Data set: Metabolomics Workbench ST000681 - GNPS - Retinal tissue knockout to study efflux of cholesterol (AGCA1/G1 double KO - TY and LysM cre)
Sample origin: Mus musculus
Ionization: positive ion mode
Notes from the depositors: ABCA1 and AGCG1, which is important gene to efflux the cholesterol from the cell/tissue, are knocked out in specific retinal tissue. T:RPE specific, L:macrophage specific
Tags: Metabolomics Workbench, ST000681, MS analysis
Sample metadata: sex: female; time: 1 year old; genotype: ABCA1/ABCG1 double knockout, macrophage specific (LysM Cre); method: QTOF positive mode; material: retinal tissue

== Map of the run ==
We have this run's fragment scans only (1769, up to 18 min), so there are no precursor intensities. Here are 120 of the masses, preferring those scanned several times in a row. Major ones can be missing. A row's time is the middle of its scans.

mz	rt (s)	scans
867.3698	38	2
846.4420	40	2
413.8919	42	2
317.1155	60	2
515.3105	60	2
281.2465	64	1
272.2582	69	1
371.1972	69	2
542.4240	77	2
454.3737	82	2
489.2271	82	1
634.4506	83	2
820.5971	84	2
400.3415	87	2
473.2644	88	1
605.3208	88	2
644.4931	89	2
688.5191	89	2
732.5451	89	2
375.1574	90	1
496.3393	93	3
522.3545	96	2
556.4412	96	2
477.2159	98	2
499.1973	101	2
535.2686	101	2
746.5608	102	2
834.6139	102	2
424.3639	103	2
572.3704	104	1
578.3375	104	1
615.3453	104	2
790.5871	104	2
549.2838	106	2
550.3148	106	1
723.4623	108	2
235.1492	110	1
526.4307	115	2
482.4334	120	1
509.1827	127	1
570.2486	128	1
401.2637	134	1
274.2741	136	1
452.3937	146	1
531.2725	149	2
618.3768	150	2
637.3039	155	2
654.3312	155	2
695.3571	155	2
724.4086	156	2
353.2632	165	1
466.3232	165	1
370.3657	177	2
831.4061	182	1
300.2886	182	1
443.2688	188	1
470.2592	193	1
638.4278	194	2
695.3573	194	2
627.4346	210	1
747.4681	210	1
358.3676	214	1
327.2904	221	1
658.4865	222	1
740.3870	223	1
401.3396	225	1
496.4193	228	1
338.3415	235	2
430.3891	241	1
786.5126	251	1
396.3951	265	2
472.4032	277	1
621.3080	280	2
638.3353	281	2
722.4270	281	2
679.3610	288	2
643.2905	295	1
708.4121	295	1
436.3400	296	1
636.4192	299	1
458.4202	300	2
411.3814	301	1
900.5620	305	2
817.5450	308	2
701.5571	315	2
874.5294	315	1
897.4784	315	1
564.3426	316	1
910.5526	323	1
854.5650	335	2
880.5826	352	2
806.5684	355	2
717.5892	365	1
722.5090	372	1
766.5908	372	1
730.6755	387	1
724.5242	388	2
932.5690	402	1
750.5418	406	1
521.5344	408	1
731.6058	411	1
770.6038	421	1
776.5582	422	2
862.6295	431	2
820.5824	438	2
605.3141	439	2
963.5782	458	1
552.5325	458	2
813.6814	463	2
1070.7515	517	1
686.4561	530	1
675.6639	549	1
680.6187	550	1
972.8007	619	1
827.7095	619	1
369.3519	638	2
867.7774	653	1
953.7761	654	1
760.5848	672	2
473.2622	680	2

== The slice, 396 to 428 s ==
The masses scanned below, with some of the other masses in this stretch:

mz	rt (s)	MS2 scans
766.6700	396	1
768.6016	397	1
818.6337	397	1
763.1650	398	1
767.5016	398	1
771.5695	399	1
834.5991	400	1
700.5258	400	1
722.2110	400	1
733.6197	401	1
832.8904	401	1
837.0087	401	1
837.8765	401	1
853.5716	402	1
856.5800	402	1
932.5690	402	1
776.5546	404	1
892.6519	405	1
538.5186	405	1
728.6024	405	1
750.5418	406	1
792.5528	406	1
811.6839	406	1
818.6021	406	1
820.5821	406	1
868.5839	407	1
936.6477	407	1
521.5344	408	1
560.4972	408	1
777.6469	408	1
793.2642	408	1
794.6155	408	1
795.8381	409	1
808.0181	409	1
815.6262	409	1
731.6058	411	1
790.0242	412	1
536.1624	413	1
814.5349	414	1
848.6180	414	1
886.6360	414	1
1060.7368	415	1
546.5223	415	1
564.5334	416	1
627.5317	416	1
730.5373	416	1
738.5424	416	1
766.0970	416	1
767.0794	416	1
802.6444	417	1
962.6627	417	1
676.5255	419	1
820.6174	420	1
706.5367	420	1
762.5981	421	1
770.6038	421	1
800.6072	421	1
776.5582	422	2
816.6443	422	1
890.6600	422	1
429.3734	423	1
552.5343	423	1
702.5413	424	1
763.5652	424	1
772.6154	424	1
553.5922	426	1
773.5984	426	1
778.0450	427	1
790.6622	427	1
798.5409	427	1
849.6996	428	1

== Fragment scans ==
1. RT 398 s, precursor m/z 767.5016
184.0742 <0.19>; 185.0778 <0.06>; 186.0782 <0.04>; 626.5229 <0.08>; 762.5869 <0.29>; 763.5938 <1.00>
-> Tentative composition C44H73NaO7P+. This ion alone may not settle the call. Much of the strong signal is not assigned to this ion.

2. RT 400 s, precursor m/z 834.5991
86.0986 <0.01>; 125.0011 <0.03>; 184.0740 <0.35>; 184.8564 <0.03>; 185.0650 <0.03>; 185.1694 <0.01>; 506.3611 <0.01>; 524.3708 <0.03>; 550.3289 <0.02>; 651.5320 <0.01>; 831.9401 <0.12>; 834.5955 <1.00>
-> PC 40:6, C48H84NO8P, [M+H]+; phosphatidylcholine by its class-specific fragments.
Peak formulas, by exact mass:
m/z 834.5955 precursor
m/z 550.3289 C30H49NO6P+
m/z 524.3708 C26H55NO7P+
m/z 184.0740 C5H15NO4P+
m/z 125.0011 C2H6O4P+

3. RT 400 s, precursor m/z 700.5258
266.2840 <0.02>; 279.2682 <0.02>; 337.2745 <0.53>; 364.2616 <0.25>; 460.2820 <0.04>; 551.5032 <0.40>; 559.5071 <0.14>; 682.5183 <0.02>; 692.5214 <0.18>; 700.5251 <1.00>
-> The ion is C39H75NO7P+. Estimated probability 1.00.
Peak formulas, by exact mass:
m/z 700.5251 precursor
m/z 559.5071 C37H67O3+ (loss of C2H8NO4P)
m/z 551.5032 C35H67O4+ (loss of C4H8NO3P)
m/z 460.2820 C23H43NO6P+
m/z 364.2616 C18H39NO4P+
m/z 337.2745 C21H37O3+

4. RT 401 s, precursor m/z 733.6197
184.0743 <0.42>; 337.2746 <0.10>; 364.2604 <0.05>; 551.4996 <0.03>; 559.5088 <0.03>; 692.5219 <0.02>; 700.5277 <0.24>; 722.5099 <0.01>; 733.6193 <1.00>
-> Level 3: SM 36:0;O2 | C41H85N2O6P | [M+H]+.
Peak formulas, by exact mass:
m/z 733.6193 precursor
m/z 364.2604 C18H39NO4P+
m/z 337.2746 C21H37O3+
m/z 184.0743 C5H15NO4P+

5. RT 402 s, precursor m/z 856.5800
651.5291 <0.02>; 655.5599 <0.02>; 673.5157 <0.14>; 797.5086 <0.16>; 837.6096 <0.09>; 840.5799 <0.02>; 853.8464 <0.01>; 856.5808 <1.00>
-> Elutes with scan 2, and together they fit one molecule, C48H84NO8P, as [M+H]+ there and [M+Na]+ here. So this ion is probably C48H84NNaO8P+.
Peak formulas, by exact mass:
m/z 856.5808 precursor
m/z 797.5086 C45H75NaO8P+ (loss of C3H9N)

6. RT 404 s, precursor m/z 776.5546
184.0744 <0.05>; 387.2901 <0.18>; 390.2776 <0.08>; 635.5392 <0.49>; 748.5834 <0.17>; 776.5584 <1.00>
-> The ion is C45H79NO7P+.

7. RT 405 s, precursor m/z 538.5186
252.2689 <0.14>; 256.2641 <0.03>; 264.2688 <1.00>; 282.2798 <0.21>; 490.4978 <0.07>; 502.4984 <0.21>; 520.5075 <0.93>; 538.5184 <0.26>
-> Level 3: Cer 18:1;O2/16:0 | C34H67NO3 | [M+H]+.
Peak formulas, by exact mass:
m/z 538.5184 precursor
m/z 520.5075 C34H66NO2+ (loss of H2O)
m/z 502.4984 C34H64NO+ (loss of 2 H2O)
m/z 490.4978 C33H64NO+ (loss of CH4O2)
m/z 282.2798 C18H36NO+
m/z 264.2688 C18H34N+
m/z 252.2689 C17H34N+

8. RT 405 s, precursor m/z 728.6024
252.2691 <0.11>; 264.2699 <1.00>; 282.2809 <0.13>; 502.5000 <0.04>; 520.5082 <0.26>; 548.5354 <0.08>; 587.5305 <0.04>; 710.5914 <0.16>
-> hexosylceramide; HexCer 18:1;O2/18:0; C42H81NO8; [M+H]+.
Peak formulas, by exact mass:
m/z 710.5914 C42H80NO7+ (loss of H2O)
m/z 520.5082 C34H66NO2+
m/z 282.2809 C18H36NO+
m/z 264.2699 C18H34N+
m/z 252.2691 C17H34N+

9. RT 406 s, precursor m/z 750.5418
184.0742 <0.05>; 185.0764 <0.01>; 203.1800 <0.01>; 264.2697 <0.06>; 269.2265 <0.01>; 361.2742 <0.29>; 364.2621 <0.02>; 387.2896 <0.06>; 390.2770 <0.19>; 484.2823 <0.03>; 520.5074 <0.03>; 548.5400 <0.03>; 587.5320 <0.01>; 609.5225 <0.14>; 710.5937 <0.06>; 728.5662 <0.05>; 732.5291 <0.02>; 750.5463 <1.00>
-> The ion is C43H77NO7P+. Estimated probability 0.99.
Peak formulas, by exact mass:
m/z 750.5463 precursor
m/z 548.5400 C36H70NO2+
m/z 520.5074 C34H66NO2+
m/z 484.2823 C25H43NO6P+
m/z 390.2770 C20H41NO4P+
m/z 387.2896 C25H39O3+
m/z 364.2621 C18H39NO4P+
m/z 361.2742 C23H37O3+
m/z 269.2265 C20H29+
m/z 264.2697 C18H34N+
m/z 203.1800 C15H23+
m/z 184.0742 C5H15NO4P+

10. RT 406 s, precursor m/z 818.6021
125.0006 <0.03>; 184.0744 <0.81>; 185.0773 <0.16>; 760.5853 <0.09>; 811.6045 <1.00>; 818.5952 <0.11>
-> Tentative composition C43H85N3O9P+.

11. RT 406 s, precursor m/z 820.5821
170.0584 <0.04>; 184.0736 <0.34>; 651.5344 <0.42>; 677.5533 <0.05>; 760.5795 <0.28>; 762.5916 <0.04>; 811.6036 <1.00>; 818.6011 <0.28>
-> Tentative composition C47H83NO8P+.

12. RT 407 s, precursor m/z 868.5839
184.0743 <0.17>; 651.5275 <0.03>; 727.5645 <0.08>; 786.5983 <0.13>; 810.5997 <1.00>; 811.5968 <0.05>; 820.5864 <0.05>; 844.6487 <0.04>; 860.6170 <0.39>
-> Tentative composition C51H83NO8P+.

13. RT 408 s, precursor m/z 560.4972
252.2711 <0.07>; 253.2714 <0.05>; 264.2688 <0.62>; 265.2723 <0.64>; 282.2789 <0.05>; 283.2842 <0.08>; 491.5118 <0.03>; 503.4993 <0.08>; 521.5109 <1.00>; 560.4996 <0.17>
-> Appears at about the same time as scan 7, and the two masses fit one molecule, C34H67NO3, as [M+H]+ there and [M+Na]+ here. That would make the ion C34H67NNaO3+.

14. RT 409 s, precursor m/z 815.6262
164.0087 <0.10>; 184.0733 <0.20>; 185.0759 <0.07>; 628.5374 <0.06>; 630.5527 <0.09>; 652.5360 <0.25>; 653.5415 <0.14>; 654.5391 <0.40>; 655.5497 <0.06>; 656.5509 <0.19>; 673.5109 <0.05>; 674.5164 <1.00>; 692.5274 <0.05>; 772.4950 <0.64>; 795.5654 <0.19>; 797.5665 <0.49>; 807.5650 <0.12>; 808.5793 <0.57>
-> Tentative composition C45H88N2O8P+.

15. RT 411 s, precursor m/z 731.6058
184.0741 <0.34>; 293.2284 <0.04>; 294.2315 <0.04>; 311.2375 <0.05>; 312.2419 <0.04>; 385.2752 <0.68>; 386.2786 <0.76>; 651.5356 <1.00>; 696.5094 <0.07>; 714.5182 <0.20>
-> Tentative composition C41H84N2O6P+. Estimated probability 0.86. Class: Sphingolipids.
Peak formulas, by exact mass:
m/z 651.5356 C39H74NO4P+•
m/z 293.2284 C22H29+
m/z 184.0741 C5H15NO4P+

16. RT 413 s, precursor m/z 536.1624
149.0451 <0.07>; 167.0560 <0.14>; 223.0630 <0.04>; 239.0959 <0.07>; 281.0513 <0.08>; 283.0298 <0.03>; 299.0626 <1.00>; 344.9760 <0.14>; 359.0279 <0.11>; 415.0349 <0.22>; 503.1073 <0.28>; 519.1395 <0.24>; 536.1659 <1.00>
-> Reads as siloxane background ion. Estimated probability 0.95.

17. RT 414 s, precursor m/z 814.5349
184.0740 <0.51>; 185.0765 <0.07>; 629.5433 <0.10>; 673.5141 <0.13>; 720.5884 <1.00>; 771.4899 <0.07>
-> Tentative composition C47H77NO8P+.

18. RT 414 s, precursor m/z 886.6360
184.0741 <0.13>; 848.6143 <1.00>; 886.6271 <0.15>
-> Likely formula C52H90NO9P ([M+H-H2O]+, ion C52H89NO8P+). A better scan would help confirm this. Estimated probability 0.72.
Peak formulas, by exact mass:
m/z 886.6271 precursor
m/z 848.6143 C49H87NO8P+ (loss of C3H2)
m/z 184.0741 C5H15NO4P+

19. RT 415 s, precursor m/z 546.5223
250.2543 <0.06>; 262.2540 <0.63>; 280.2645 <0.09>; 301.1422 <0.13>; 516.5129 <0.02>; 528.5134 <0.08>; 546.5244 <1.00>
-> The ion is C36H68NO2+. Estimated probability 1.00. Class: Fatty Acyls.
Peak formulas, by exact mass:
m/z 546.5244 precursor
m/z 528.5134 C36H66NO+ (loss of H2O)
m/z 280.2645 C18H34NO+
m/z 262.2540 C18H32N+
m/z 250.2543 C17H32N+

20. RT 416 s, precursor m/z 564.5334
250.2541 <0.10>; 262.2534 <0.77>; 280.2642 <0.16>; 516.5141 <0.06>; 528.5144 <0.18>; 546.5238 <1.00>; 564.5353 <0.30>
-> A weak lead: Cer 36:2;O2, C36H69NO3, [M+H]+. Estimated probability 0.58.
Peak formulas, by exact mass:
m/z 564.5353 precursor
m/z 546.5238 C36H68NO2+ (loss of H2O)
m/z 528.5144 C36H66NO+ (loss of 2 H2O)
m/z 516.5141 C35H66NO+ (loss of CH4O2)
m/z 280.2642 C18H34NO+
m/z 262.2534 C18H32N+
m/z 250.2541 C17H32N+

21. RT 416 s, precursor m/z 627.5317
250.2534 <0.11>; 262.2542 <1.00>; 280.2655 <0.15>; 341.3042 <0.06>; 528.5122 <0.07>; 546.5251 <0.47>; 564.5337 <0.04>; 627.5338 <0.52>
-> Tentative formulas, best first: C36H71N2O6+ 0.23.

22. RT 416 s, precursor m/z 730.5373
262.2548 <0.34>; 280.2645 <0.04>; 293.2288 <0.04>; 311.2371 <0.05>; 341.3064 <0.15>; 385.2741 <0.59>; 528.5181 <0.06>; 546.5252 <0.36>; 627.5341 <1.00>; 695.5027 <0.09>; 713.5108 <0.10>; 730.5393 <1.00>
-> Tentative composition C40H77NO8P+. A better scan would help confirm this. Estimated probability 0.73.
Peak formulas, by exact mass:
m/z 730.5393 precursor
m/z 713.5108 C40H74O8P+ (loss of NH3)
m/z 695.5027 C40H72O7P+ (loss of H2O + NH3)
m/z 546.5252 C36H68NO2+ (loss of C4H9O6P)
m/z 528.5181 C36H66NO+
m/z 341.3064 C21H41O3+
m/z 293.2288 C22H29+
m/z 280.2645 C18H34NO+
m/z 262.2548 C18H32N+

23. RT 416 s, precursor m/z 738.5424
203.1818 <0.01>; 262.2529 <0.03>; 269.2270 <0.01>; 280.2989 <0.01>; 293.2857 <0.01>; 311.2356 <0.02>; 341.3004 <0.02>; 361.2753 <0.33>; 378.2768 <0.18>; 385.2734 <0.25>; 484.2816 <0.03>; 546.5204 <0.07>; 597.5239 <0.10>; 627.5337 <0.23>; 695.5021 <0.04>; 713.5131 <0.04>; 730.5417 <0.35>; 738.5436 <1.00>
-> The ion is C42H77NO7P+. Estimated probability 0.96.
Peak formulas, by exact mass:
m/z 738.5436 precursor
m/z 695.5021 C40H72O7P+ (loss of C2H5N)
m/z 627.5337 C41H71O4+ (loss of CH6NO3P)
m/z 597.5239 C40H69O3+ (loss of C2H8NO4P)
m/z 484.2816 C25H43NO6P+
m/z 378.2768 C19H41NO4P+
m/z 361.2753 C23H37O3+
m/z 311.2356 C15H36O4P+
m/z 269.2270 C20H29+
m/z 262.2529 C18H32N+

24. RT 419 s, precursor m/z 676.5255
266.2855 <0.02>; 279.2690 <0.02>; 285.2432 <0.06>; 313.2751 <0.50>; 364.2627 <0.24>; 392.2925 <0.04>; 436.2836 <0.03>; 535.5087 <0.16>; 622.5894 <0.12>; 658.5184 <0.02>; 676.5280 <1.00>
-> A weak lead: PE O-32:1, C37H74NO7P, [M+H]+. Estimated probability 0.62.
Peak formulas, by exact mass:
m/z 676.5280 precursor
m/z 535.5087 C35H67O3+ (loss of C2H8NO4P)
m/z 436.2836 C21H43NO6P+
m/z 392.2925 C20H43NO4P+
m/z 313.2751 C19H37O3+
m/z 285.2432 C17H33O3+
m/z 279.2690 C19H35O+

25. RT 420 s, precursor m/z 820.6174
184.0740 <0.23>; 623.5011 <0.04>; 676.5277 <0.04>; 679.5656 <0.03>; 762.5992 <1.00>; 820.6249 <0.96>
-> Likely the lipid PC O-40:6 (C48H86NO7P, [M+H]+). Estimated probability 0.83.
Peak formulas, by exact mass:
m/z 820.6249 precursor
m/z 762.5992 C46H83O6P+•
m/z 184.0740 C5H15NO4P+

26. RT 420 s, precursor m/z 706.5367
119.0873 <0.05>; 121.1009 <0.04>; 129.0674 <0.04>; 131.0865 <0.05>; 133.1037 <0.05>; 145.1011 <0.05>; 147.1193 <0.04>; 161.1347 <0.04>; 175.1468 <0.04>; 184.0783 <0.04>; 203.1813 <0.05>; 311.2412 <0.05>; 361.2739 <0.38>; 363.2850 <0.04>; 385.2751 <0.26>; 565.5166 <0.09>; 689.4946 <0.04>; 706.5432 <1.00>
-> Tentative composition C38H77NO8P+. A better scan would help confirm this. Estimated probability 0.72.
Peak formulas, by exact mass:
m/z 706.5432 precursor
m/z 361.2739 C23H37O3+
m/z 203.1813 C15H23+
m/z 145.1011 C11H13+
m/z 131.0865 C10H11+
m/z 121.1009 C9H13+

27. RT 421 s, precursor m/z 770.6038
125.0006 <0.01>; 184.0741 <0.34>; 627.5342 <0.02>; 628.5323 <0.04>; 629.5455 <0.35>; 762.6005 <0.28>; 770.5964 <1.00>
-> [M+H]+ of PC O-36:3, C44H84NO7P (rule-based lipid annotation).
Peak formulas, by exact mass:
m/z 627.5342 C41H71O4+
m/z 184.0741 C5H15NO4P+

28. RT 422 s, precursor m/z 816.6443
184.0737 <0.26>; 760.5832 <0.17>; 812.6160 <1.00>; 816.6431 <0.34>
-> Tentative composition C46H91NO8P+. Much of the strong signal is not assigned to this ion.

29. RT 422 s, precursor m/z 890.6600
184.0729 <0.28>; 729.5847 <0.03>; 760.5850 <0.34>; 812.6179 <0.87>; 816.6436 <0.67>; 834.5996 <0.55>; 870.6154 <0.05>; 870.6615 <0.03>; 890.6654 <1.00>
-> Likely formula C52H92NO8P ([M+H]+, ion C52H93NO8P+). A better scan would help confirm this. Estimated probability 0.80.
Peak formulas, by exact mass:
m/z 890.6654 precursor
m/z 834.5996 C48H85NO8P+ (loss of C4H8)
m/z 816.6436 C50H89O6P+•
m/z 812.6179 C46H87NO8P+ (loss of C6H6)
m/z 184.0729 C5H15NO4P+

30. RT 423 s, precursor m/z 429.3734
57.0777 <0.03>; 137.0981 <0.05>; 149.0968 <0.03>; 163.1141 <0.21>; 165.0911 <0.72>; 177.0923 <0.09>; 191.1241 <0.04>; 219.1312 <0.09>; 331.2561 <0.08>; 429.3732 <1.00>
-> Tentative composition C29H49O2+. The call may need more than this one scan. Estimated probability 0.69.
Chance of each structure for C29H48O2 [M+H]+:
CCC(CCC(C)C1CCC2C3C(=O)C=C4CC(O)CCC4(C)C3CCC12C)C(C)C, p=22%
Stigmastane-3,6-dione, CCC(CCC(C)C1CCC2C3CC(=O)C4CC(=O)CCC4(C)C3CCC12C)C(C)C, p=3%
CCC(CCC(C)C1CCC2C3C(C=O)=C4CC(O)CCC4(C)C3CCC12C)C(C)C, p=3%
not listed, p=72%
Peak formulas, by exact mass:
m/z 429.3732 precursor
m/z 177.0923 C11H13O2+
m/z 165.0911 C10H13O2+

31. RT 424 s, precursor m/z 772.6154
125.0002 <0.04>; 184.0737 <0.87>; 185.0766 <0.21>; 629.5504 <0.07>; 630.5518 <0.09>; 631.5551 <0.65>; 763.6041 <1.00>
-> Level 3: PC O-36:2 | C44H86NO7P | [M+H]+.
Peak formulas, by exact mass:
m/z 629.5504 C41H73O4+
m/z 184.0737 C5H15NO4P+

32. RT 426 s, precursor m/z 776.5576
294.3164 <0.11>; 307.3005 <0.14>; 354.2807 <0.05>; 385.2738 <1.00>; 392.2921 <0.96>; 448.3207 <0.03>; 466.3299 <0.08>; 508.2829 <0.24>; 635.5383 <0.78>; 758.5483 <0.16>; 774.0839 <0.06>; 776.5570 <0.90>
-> A weak lead: PE O-40:7, C45H78NO7P, [M+H]+. Estimated probability 0.50.
Peak formulas, by exact mass:
m/z 776.5570 precursor
m/z 758.5483 C45H77NO6P+ (loss of H2O)
m/z 508.2829 C27H43NO6P+
m/z 466.3299 C23H49NO6P+
m/z 392.2921 C20H43NO4P+
m/z 354.2807 C24H36NO+
m/z 307.3005 C21H39O+
m/z 294.3164 C20H40N+

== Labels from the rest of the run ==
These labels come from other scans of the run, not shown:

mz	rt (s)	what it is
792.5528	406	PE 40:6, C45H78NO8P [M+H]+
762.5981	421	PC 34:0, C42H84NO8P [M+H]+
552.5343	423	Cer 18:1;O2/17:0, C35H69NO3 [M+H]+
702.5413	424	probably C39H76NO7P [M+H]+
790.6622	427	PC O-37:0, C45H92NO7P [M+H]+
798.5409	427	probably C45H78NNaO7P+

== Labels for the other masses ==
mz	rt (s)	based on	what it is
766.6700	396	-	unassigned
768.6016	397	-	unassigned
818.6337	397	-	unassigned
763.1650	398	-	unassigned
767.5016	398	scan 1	tentatively C44H73NaO7P+ (the spectrum may be mixed)
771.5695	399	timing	probably [M+K]+ of the molecule that gives 733.6197 (SM 36:0;O2)
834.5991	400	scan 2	PC 40:6, C48H84NO8P [M+H]+
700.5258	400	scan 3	C39H75NO7P+
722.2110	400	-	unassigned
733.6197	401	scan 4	SM 36:0;O2, C41H85N2O6P [M+H]+
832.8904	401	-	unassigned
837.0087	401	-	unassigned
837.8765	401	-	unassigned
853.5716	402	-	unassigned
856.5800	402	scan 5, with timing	probably [M+Na]+ of the molecule that gives 834.5991 (PC 40:6)
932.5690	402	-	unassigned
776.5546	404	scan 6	probably C45H79NO7P+
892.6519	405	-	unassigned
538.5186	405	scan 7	Cer 18:1;O2/16:0, C34H67NO3 [M+H]+
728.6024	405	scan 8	HexCer 18:1;O2/18:0, C42H81NO8 [M+H]+
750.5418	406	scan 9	C43H77NO7P+
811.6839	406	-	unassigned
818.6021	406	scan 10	tentatively C43H85N3O9P+
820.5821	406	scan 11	tentatively C47H83NO8P+
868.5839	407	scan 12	tentatively C51H83NO8P+
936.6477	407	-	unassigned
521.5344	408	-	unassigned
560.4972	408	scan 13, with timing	probably [M+Na]+ of the molecule that gives 538.5186 (Cer 18:1;O2/16:0)
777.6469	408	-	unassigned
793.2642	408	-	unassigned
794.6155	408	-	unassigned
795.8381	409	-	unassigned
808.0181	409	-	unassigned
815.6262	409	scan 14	tentatively C45H88N2O8P+
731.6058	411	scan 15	tentatively C41H84N2O6P+
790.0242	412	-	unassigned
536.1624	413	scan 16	probably a siloxane background ion
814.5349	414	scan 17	tentatively C47H77NO8P+
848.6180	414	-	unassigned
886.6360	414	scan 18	probably C52H90NO9P [M+H-H2O]+
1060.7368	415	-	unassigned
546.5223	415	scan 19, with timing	probably [M+H-H2O]+ of the molecule that gives 564.5334 (tentatively Cer 36:2;O2)
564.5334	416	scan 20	tentatively Cer 36:2;O2, C36H69NO3 [M+H]+
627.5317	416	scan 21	unassigned
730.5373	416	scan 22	tentatively C40H77NO8P+
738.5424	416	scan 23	C42H77NO7P+
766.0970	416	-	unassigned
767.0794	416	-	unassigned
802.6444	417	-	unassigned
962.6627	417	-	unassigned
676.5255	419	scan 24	tentatively PE O-32:1, C37H74NO7P [M+H]+
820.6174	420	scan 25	likely PC O-40:6, C48H86NO7P [M+H]+
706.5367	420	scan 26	tentatively C38H77NO8P+
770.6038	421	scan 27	PC O-36:3, C44H84NO7P [M+H]+
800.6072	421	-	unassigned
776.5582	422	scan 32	tentatively PE O-40:7, C45H78NO7P [M+H]+
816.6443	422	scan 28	tentatively C46H91NO8P+ (the spectrum may be mixed)
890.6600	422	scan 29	probably C52H92NO8P [M+H]+
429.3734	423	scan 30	tentatively C29H49O2+
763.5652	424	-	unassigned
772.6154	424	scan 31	PC O-36:2, C44H86NO7P [M+H]+
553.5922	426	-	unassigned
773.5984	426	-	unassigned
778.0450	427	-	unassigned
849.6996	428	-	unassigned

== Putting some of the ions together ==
- At 400 s, 2 masses probably come from one molecule, PC 40:6 (C48H84NO8P): 834.5991 [M+H]+ and 856.5800 [M+Na]+.
- At 401 s, 2 masses probably come from one molecule, SM 36:0;O2 (C41H85N2O6P): 733.6197 [M+H]+ and 771.5695 [M+K]+.
- At 405 s, 2 masses probably come from one molecule, Cer 18:1;O2/16:0 (C34H67NO3): 538.5186 [M+H]+ and 560.4972 [M+Na]+.
- At 416 s, 2 masses probably come from one molecule, tentatively Cer 36:2;O2 (C36H69NO3): 564.5334 [M+H]+ and 546.5223 [M+H-H2O]+.